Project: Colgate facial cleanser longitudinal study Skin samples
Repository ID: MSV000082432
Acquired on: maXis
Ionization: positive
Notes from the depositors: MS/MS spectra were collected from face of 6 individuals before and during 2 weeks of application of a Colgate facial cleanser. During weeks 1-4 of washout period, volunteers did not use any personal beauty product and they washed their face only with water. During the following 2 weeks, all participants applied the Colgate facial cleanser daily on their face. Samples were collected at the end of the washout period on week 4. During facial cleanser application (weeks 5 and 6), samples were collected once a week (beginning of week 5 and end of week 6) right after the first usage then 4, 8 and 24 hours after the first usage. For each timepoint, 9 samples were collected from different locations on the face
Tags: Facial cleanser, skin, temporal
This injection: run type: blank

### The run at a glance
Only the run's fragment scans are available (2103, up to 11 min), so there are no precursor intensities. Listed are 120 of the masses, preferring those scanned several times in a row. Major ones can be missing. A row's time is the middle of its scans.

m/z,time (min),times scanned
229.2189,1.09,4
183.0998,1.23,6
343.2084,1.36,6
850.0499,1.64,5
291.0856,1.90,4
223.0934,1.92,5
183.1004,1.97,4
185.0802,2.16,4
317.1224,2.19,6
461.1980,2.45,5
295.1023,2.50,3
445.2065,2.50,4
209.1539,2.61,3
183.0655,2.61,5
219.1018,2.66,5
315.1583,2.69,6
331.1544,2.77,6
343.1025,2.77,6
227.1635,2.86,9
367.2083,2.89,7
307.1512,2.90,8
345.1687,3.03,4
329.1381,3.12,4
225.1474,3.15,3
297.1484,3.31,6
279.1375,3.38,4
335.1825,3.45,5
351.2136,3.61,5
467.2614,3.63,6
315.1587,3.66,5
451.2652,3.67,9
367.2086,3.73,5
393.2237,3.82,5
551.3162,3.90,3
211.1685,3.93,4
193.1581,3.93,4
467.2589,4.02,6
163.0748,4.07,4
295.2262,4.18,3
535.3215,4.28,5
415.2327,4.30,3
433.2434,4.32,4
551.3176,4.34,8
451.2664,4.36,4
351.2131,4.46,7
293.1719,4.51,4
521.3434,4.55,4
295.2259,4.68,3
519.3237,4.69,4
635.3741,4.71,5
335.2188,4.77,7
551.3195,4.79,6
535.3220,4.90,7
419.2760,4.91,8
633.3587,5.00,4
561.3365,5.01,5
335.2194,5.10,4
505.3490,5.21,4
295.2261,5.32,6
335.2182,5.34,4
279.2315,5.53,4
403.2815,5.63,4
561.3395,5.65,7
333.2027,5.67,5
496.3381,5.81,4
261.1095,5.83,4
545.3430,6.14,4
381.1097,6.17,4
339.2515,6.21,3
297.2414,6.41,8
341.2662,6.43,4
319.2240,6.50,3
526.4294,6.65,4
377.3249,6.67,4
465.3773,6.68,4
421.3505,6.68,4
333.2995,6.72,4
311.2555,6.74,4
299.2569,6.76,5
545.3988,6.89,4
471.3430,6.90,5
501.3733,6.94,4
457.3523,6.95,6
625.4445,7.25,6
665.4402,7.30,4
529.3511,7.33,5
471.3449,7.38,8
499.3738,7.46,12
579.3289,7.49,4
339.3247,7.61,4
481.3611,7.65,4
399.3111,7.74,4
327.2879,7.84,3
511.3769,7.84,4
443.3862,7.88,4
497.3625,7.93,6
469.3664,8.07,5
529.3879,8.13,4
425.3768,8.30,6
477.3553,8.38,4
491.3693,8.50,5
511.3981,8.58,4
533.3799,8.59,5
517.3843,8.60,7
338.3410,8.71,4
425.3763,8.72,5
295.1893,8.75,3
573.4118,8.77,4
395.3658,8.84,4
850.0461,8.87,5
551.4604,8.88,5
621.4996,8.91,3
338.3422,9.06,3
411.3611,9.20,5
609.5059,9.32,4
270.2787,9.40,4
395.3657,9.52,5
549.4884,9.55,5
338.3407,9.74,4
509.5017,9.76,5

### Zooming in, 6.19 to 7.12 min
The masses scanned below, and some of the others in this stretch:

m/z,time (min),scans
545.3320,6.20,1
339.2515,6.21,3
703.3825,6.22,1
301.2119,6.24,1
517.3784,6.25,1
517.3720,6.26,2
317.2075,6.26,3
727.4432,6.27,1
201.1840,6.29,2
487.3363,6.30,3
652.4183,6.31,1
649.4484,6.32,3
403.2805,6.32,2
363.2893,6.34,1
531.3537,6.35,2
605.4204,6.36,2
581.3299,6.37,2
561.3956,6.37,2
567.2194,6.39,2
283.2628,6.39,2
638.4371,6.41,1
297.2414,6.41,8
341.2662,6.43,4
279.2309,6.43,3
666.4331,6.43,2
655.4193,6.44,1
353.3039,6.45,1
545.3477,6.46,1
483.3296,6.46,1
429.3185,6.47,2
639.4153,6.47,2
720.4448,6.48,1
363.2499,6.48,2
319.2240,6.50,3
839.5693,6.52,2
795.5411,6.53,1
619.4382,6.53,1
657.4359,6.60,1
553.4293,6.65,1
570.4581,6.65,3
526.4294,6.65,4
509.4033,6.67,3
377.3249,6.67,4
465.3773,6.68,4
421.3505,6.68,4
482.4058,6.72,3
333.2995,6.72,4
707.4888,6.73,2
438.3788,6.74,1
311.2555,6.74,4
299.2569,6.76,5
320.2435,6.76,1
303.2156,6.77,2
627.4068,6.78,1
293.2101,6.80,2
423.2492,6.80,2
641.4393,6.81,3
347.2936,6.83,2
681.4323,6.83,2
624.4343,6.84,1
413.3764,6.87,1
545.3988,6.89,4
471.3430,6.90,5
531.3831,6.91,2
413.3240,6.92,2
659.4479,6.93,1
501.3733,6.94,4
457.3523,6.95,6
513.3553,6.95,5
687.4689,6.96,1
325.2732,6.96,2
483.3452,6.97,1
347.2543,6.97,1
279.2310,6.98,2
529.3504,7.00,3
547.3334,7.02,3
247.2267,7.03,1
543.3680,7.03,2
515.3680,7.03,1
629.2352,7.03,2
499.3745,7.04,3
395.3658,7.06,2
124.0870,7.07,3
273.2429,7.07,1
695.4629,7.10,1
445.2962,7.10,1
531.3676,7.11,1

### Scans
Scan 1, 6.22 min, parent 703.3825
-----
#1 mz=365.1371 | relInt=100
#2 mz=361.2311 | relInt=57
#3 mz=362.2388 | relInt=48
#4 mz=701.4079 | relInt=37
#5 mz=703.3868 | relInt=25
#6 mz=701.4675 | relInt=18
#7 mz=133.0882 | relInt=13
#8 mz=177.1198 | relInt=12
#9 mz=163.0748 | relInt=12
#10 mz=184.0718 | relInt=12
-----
No confident match or formula.

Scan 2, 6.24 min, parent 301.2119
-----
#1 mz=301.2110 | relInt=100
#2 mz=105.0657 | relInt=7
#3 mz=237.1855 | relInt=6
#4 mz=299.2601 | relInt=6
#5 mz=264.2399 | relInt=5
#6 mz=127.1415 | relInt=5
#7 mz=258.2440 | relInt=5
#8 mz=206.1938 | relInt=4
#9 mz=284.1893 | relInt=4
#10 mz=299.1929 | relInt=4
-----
Ion formula probably C15H29N2O4+.

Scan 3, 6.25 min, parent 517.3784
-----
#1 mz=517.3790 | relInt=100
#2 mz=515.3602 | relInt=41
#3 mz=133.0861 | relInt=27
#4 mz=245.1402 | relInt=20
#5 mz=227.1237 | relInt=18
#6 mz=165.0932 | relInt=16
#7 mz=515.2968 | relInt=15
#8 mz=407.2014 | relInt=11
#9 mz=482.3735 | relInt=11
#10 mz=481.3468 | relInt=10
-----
Not annotated.

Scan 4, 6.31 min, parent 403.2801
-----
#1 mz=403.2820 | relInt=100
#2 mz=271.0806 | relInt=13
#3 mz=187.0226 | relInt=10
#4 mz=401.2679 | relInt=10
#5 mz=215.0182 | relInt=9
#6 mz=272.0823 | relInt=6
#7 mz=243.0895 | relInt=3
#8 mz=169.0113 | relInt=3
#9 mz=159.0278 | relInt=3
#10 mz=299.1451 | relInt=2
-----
No confident match or formula.

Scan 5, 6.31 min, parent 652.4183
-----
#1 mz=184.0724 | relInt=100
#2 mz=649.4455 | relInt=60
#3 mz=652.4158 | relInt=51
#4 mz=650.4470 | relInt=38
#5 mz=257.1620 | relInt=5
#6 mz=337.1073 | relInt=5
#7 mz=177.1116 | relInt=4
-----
Ion formula C32H63NO10P+; adduct and structure open. (p = 0.96). Likely class: Glycerophospholipids.
Peak formulas, by exact mass: 177.1116 C8H17O4+ | 184.0724 C5H15NO4P+ | 652.4158 precursor

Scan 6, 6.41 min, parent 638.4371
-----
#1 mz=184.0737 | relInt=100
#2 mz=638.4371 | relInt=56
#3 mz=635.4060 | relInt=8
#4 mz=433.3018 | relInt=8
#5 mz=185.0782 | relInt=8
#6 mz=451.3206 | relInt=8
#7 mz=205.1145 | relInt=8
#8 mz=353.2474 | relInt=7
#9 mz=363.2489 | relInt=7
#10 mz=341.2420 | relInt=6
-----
A weak lead: PS O-26:0, C32H64NO9P, [M+H]+. (p = 0.57).
Peak formulas, by exact mass: 184.0737 C5H15NO4P+ | 341.2420 C16H38O5P+ | 353.2474 C17H38O5P+ | 451.3206 C23H48O6P+ | 638.4371 precursor

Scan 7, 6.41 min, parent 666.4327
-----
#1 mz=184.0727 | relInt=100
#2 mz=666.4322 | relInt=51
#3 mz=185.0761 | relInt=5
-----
Ion formula C33H65NO10P+; adduct and structure open. (p = 0.96). Likely class: Glycerophospholipids.
Peak formulas, by exact mass: 184.0727 C5H15NO4P+ | 666.4322 precursor

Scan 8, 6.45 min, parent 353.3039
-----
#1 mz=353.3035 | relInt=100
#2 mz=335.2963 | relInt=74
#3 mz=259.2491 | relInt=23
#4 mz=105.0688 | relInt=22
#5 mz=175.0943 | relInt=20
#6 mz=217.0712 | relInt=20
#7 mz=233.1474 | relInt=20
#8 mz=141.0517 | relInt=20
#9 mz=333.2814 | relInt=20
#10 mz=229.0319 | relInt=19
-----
Ion formula C22H41O3+; adduct and structure open.

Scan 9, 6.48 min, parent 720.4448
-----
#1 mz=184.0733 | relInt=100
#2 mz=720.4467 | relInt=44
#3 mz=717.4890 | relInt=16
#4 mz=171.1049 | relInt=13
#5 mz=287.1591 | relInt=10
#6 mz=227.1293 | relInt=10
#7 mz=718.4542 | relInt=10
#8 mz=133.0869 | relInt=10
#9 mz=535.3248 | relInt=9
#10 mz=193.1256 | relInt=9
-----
Ion formula probably C36H67NO11P+. (p = 0.81). Likely class: Glycerophospholipids.
Peak formulas, by exact mass: 133.0869 C6H13O3+ | 184.0733 C5H15NO4P+ | 287.1591 C11H28O6P+ | 535.3248 C23H52O11P+ | 720.4467 precursor

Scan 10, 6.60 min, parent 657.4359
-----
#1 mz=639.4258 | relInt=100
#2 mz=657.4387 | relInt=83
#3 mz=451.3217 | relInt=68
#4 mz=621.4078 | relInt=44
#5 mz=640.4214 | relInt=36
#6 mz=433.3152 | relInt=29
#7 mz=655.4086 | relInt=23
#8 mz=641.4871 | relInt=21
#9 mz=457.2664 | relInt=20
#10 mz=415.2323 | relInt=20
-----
Losses from the precursor: H2O to 639.4258.

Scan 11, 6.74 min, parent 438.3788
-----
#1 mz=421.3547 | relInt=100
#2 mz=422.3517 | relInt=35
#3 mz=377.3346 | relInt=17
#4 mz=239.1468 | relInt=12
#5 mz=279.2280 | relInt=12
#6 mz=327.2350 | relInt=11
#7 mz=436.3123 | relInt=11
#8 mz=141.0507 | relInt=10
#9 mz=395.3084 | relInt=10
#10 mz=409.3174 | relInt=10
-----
Ion formula probably C23H52NO6+. Another ion of the same compound would help confirm this. (p = 0.71).
Peak formulas, by exact mass: 239.1468 C10H23O6+ | 421.3547 C23H49O6+ loss of NH3

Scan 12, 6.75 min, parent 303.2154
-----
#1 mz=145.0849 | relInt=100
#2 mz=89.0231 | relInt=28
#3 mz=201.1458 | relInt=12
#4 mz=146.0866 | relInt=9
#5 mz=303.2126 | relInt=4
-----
Likely dibutyl 2-butoxybutanedioate, CCCCOC(=O)CC(OCCCC)C(=O)OCCCC (C16H30O5, [M+H]+). (p = 0.72).
Possible structures for C16H30O5 [M+H]+ (probability): dibutyl 2-butoxybutanedioate, CCCCOC(=O)CC(OCCCC)C(=O)OCCCC: 72% | bis(2-methylpropyl) 2-(2-methylpropoxy)butanedioate, CC(C)COC(=O)CC(OCC(C)C)C(=O)OCC(C)C: 3% | none of these: 25%
Peak formulas, by exact mass: 89.0231 C3H5O3+ | 145.0849 C7H13O3+ | 303.2126 precursor

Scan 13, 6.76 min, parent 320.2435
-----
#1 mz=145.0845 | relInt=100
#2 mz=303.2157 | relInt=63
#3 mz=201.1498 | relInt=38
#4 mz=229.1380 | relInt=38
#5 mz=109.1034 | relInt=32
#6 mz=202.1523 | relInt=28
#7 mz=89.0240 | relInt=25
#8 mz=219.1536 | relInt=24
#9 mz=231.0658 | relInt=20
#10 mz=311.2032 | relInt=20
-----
Elutes with scan 12, and the two masses fit one molecule, C16H30O5, as [M+H]+ there and [M+NH4]+ here. So this ion is probably C16H34NO5+.

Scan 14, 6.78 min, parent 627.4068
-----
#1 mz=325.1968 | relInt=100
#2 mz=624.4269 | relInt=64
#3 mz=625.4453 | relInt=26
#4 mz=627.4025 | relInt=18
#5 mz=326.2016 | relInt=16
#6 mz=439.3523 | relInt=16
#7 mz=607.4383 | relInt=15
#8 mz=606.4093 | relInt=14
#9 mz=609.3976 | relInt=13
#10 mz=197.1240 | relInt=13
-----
Elutes with scan 12, and the two masses fit one molecule, C16H30O5, as [M+H]+ there and [2M+Na]+ here. The ion is then C32H60NaO10+.

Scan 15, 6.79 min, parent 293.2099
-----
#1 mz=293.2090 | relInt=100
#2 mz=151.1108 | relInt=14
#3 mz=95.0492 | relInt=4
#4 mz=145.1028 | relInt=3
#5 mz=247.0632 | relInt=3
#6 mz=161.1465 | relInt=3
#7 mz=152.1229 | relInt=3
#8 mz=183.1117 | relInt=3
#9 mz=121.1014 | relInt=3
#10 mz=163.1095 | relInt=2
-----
Ion formula probably C18H29O3+.

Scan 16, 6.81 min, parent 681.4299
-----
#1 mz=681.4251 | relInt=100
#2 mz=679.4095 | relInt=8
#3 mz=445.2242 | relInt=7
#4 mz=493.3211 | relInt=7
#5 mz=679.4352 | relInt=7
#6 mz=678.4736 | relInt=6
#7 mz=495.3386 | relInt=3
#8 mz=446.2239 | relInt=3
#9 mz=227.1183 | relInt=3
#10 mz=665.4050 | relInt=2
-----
Unassigned.

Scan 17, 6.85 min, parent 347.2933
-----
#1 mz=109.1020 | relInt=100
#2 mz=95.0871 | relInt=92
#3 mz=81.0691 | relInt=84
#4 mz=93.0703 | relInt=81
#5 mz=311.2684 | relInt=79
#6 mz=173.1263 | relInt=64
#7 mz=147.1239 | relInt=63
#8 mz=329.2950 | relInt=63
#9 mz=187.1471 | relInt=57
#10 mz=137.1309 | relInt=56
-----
Small ions: 147.1239 C5H15N4O+, 109.1020 C8H13+, 93.0703 C7H9+.

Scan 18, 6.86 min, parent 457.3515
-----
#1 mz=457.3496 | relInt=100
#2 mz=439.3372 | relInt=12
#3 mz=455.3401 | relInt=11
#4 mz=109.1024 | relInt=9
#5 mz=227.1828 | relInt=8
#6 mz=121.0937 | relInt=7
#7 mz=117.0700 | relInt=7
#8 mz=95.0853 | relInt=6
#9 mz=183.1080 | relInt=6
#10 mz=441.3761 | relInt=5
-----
Ion formula probably C24H50NaO6+. Another ion of the same compound would help confirm this.

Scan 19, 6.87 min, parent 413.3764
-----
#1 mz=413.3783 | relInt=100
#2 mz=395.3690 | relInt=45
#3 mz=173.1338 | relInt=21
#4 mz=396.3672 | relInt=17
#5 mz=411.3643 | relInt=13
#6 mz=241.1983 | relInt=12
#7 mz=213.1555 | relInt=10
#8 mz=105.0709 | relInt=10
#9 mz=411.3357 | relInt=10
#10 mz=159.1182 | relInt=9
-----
Ion formula C29H49O+; adduct and structure open.

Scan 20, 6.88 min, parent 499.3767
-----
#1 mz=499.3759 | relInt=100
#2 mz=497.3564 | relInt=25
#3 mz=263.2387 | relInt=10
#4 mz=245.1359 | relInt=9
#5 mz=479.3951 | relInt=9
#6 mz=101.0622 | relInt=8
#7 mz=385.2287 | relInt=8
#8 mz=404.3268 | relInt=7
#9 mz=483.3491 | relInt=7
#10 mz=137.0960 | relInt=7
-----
Ion formula probably C30H52NaO4+. This scan alone may not settle the call.

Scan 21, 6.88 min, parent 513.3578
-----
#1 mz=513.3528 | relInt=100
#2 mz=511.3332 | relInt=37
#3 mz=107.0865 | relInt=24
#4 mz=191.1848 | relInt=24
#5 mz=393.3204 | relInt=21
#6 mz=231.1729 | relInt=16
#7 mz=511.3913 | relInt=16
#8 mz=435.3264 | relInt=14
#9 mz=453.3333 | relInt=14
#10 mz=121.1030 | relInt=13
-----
Ion formula probably C32H49O5+.

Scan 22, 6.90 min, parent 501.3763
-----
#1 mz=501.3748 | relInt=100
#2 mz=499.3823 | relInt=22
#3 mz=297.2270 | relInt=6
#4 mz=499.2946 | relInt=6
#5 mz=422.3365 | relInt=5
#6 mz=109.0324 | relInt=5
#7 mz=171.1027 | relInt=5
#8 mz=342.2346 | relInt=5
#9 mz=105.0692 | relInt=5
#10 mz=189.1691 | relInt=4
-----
Unassigned.

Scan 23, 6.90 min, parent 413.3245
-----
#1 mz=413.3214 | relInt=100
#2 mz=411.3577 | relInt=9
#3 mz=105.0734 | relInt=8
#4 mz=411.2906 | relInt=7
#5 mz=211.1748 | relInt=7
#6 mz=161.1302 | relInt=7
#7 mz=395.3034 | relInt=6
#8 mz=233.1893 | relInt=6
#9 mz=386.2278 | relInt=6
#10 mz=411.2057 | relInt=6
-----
Ion formula probably C22H46NaO5+. Another ion of the same compound would help confirm this.

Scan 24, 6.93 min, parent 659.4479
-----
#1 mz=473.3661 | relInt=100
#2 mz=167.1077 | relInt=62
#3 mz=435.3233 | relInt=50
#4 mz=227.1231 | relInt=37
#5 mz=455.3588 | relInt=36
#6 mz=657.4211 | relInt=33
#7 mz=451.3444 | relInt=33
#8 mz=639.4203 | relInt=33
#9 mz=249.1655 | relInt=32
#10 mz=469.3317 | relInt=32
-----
Small ions: 167.1077 C10H15O2+.

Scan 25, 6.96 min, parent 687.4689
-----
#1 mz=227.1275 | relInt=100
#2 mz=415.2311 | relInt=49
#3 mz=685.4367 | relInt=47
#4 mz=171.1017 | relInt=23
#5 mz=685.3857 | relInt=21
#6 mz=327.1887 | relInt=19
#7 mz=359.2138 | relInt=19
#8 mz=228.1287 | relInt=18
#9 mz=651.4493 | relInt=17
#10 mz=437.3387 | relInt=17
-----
Losses from the precursor: 2 H2O to 651.4493.

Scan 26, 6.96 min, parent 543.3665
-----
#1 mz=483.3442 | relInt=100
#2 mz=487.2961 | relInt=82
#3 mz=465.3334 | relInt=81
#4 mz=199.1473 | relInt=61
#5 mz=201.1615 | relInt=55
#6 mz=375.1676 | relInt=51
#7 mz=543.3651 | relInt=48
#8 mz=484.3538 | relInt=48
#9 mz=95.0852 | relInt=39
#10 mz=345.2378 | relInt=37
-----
Ion formula probably C33H51O6+. (p = 0.84).
Peak formulas, by exact mass: 95.0852 C7H11+ | 199.1473 C15H19+ | 465.3334 C31H45O3+ loss of C2H6O3 | 483.3442 C31H47O4+ loss of C2H4O2 | 543.3651 precursor

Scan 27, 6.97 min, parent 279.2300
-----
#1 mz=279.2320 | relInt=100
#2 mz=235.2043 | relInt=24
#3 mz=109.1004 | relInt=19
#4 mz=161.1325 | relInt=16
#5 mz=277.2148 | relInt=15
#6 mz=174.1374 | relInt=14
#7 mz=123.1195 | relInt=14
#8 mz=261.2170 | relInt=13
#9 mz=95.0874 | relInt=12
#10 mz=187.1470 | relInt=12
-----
Ion formula probably C18H31O2+.

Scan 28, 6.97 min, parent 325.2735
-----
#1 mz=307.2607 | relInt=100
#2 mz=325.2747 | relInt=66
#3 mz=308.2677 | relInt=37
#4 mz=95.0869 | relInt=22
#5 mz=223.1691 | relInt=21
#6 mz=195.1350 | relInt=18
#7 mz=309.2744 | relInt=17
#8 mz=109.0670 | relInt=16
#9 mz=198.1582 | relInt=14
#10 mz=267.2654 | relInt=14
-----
Ion formula C20H37O3+; adduct and structure open. This scan alone may not settle the call.

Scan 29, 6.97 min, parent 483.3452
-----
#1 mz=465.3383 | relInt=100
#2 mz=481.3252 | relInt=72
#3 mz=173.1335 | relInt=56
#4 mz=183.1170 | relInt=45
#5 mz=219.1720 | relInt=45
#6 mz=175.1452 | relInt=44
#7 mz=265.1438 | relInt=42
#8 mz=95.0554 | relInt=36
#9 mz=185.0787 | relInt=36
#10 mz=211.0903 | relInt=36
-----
Ion formula probably C31H47O4+. Much of the strong signal is not assigned to this ion.

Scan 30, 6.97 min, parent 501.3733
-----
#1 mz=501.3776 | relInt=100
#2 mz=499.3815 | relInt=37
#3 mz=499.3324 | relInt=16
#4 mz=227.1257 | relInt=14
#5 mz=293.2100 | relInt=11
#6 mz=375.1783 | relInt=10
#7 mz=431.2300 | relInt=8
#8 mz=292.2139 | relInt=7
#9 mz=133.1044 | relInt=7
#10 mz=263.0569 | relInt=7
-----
Ion formula probably C26H54NaO7+. Another ion of the same compound would help confirm this.

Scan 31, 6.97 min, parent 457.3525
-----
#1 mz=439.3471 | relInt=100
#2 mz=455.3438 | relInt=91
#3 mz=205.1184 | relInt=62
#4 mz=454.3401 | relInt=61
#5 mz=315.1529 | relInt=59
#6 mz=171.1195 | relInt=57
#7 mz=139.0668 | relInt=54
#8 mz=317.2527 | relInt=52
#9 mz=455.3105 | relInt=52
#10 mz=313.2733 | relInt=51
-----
Ion formula probably C24H50NaO6+. Another ion of the same compound would help confirm this.

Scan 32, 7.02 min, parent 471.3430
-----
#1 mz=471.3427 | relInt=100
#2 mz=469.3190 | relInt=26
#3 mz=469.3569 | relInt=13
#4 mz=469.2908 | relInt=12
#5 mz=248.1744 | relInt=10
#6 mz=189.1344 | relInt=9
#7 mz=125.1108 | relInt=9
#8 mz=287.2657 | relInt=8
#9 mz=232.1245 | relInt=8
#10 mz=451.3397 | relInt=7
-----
Ion formula probably C30H47O4+. This scan alone may not settle the call.

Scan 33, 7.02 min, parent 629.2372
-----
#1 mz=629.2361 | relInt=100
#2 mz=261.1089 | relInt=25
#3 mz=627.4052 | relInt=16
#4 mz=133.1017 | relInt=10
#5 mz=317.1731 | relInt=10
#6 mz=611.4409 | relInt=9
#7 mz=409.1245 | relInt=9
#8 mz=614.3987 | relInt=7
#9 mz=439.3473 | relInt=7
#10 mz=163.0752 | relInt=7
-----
Small ions: 133.1017 C10H13+.

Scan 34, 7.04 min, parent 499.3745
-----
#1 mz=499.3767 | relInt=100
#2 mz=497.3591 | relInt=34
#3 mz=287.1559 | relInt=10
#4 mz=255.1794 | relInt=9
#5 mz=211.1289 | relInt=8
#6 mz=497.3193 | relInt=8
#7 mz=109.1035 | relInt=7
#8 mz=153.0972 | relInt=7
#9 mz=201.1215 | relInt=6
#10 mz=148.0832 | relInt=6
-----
Ion formula probably C30H52NaO4+. This scan alone may not settle the call.

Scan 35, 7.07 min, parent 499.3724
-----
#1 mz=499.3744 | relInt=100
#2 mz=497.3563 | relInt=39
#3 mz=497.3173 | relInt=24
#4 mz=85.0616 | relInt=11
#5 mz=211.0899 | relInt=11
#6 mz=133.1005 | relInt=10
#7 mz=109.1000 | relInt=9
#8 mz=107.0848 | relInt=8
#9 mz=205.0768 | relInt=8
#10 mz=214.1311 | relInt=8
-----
Unknown.

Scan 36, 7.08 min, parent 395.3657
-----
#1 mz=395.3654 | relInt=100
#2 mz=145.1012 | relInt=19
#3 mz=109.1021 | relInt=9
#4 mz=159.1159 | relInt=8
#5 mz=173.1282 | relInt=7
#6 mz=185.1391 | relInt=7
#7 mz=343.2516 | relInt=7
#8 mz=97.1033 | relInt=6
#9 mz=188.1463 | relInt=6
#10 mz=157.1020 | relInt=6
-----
Ion formula probably C29H47+. This scan alone may not settle the call.

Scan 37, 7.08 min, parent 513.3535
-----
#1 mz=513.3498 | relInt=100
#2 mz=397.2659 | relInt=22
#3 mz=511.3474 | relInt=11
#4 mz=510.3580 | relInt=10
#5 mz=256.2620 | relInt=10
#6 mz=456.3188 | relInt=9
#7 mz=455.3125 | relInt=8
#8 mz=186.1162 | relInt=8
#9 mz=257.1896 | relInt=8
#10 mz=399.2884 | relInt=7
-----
Ion formula probably C30H50NaO5+. This scan alone may not settle the call.

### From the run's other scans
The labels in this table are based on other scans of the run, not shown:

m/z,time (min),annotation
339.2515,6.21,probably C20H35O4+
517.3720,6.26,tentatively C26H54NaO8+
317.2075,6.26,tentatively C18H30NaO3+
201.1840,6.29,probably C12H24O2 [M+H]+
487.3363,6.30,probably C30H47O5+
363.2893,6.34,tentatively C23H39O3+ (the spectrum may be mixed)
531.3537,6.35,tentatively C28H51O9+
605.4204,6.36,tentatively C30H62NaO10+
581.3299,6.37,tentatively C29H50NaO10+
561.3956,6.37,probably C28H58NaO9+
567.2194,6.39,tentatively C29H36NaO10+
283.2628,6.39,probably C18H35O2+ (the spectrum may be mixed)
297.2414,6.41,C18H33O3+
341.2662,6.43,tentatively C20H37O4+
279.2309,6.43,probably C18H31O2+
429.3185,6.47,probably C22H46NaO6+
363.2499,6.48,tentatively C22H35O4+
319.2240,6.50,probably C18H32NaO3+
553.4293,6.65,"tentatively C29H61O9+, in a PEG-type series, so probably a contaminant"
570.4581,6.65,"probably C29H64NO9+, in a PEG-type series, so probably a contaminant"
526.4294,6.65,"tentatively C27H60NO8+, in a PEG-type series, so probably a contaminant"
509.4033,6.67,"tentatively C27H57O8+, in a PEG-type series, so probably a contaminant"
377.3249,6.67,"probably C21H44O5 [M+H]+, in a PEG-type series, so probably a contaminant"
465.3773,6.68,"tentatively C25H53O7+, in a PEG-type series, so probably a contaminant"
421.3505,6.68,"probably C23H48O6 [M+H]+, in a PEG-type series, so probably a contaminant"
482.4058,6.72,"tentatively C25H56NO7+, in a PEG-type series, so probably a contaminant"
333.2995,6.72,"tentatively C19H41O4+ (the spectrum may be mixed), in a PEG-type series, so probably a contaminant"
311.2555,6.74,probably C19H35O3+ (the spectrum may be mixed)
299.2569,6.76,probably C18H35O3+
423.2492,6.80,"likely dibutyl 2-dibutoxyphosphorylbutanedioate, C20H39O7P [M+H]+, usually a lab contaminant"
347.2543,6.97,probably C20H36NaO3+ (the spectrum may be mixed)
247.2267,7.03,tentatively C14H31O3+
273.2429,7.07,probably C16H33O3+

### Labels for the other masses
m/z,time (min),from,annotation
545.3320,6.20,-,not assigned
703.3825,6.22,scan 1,not assigned
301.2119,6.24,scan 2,tentatively C15H29N2O4+
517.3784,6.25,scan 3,not assigned
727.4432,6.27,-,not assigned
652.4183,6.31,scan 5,C32H63NO10P+
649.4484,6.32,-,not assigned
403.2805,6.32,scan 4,not assigned
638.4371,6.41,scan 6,"tentatively PS O-26:0, C32H64NO9P [M+H]+"
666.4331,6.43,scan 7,C33H65NO10P+
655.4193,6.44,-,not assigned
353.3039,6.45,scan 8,probably C22H41O3+
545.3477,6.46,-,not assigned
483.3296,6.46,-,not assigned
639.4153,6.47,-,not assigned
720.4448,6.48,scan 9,tentatively C36H67NO11P+
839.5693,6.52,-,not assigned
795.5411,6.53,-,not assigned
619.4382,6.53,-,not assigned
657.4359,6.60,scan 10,not assigned
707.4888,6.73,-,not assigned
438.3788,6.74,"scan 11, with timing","probably [M+NH4]+ of the molecule that gives 421.3505 (C23H48O6), in a PEG-type series, so probably a contaminant"
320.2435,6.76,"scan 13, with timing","probably [M+NH4]+ of the molecule that gives 303.2156 (likely dibutyl 2-butoxybutanedioate), usually a lab contaminant"
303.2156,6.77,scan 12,"likely dibutyl 2-butoxybutanedioate, C16H30O5 [M+H]+, usually a lab contaminant"
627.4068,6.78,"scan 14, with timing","probably [2M+Na]+ of the molecule that gives 303.2156 (likely dibutyl 2-butoxybutanedioate), usually a lab contaminant"
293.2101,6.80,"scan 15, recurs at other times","tentatively C18H29O3+ (perhaps background, or a peak's tail)"
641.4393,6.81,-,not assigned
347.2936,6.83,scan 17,not assigned
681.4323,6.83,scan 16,not assigned
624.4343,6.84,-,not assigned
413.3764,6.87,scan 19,probably C29H49O+
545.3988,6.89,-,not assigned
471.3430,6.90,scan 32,tentatively C30H47O4+
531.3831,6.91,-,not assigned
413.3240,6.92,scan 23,tentatively C22H46NaO5+
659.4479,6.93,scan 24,not assigned
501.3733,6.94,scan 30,tentatively C26H54NaO7+
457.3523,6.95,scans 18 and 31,tentatively C24H50NaO6+
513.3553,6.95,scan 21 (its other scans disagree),tentatively C32H49O5+
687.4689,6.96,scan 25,not assigned
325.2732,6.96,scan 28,probably C20H37O3+
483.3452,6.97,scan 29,tentatively C31H47O4+ (the spectrum may be mixed)
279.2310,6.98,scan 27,tentatively C18H31O2+
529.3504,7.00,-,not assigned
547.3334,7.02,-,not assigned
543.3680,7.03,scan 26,tentatively C33H51O6+
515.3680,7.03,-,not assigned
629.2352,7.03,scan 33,not assigned
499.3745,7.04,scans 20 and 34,tentatively C30H52NaO4+
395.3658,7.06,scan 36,tentatively C29H47+
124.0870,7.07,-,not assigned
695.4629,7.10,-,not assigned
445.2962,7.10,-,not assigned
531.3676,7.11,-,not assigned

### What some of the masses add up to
- At 6.68 min, 2 masses probably come from one molecule, C23H48O6, in a PEG-type series, so probably a contaminant: 421.3505 [M+H]+ and 438.3788 [M+NH4]+.
- At 6.77 min, 3 masses probably come from one molecule, likely dibutyl 2-butoxybutanedioate (C16H30O5), usually a lab contaminant: 303.2156 [M+H]+, 320.2435 [M+NH4]+ and 627.4068 [2M+Na]+.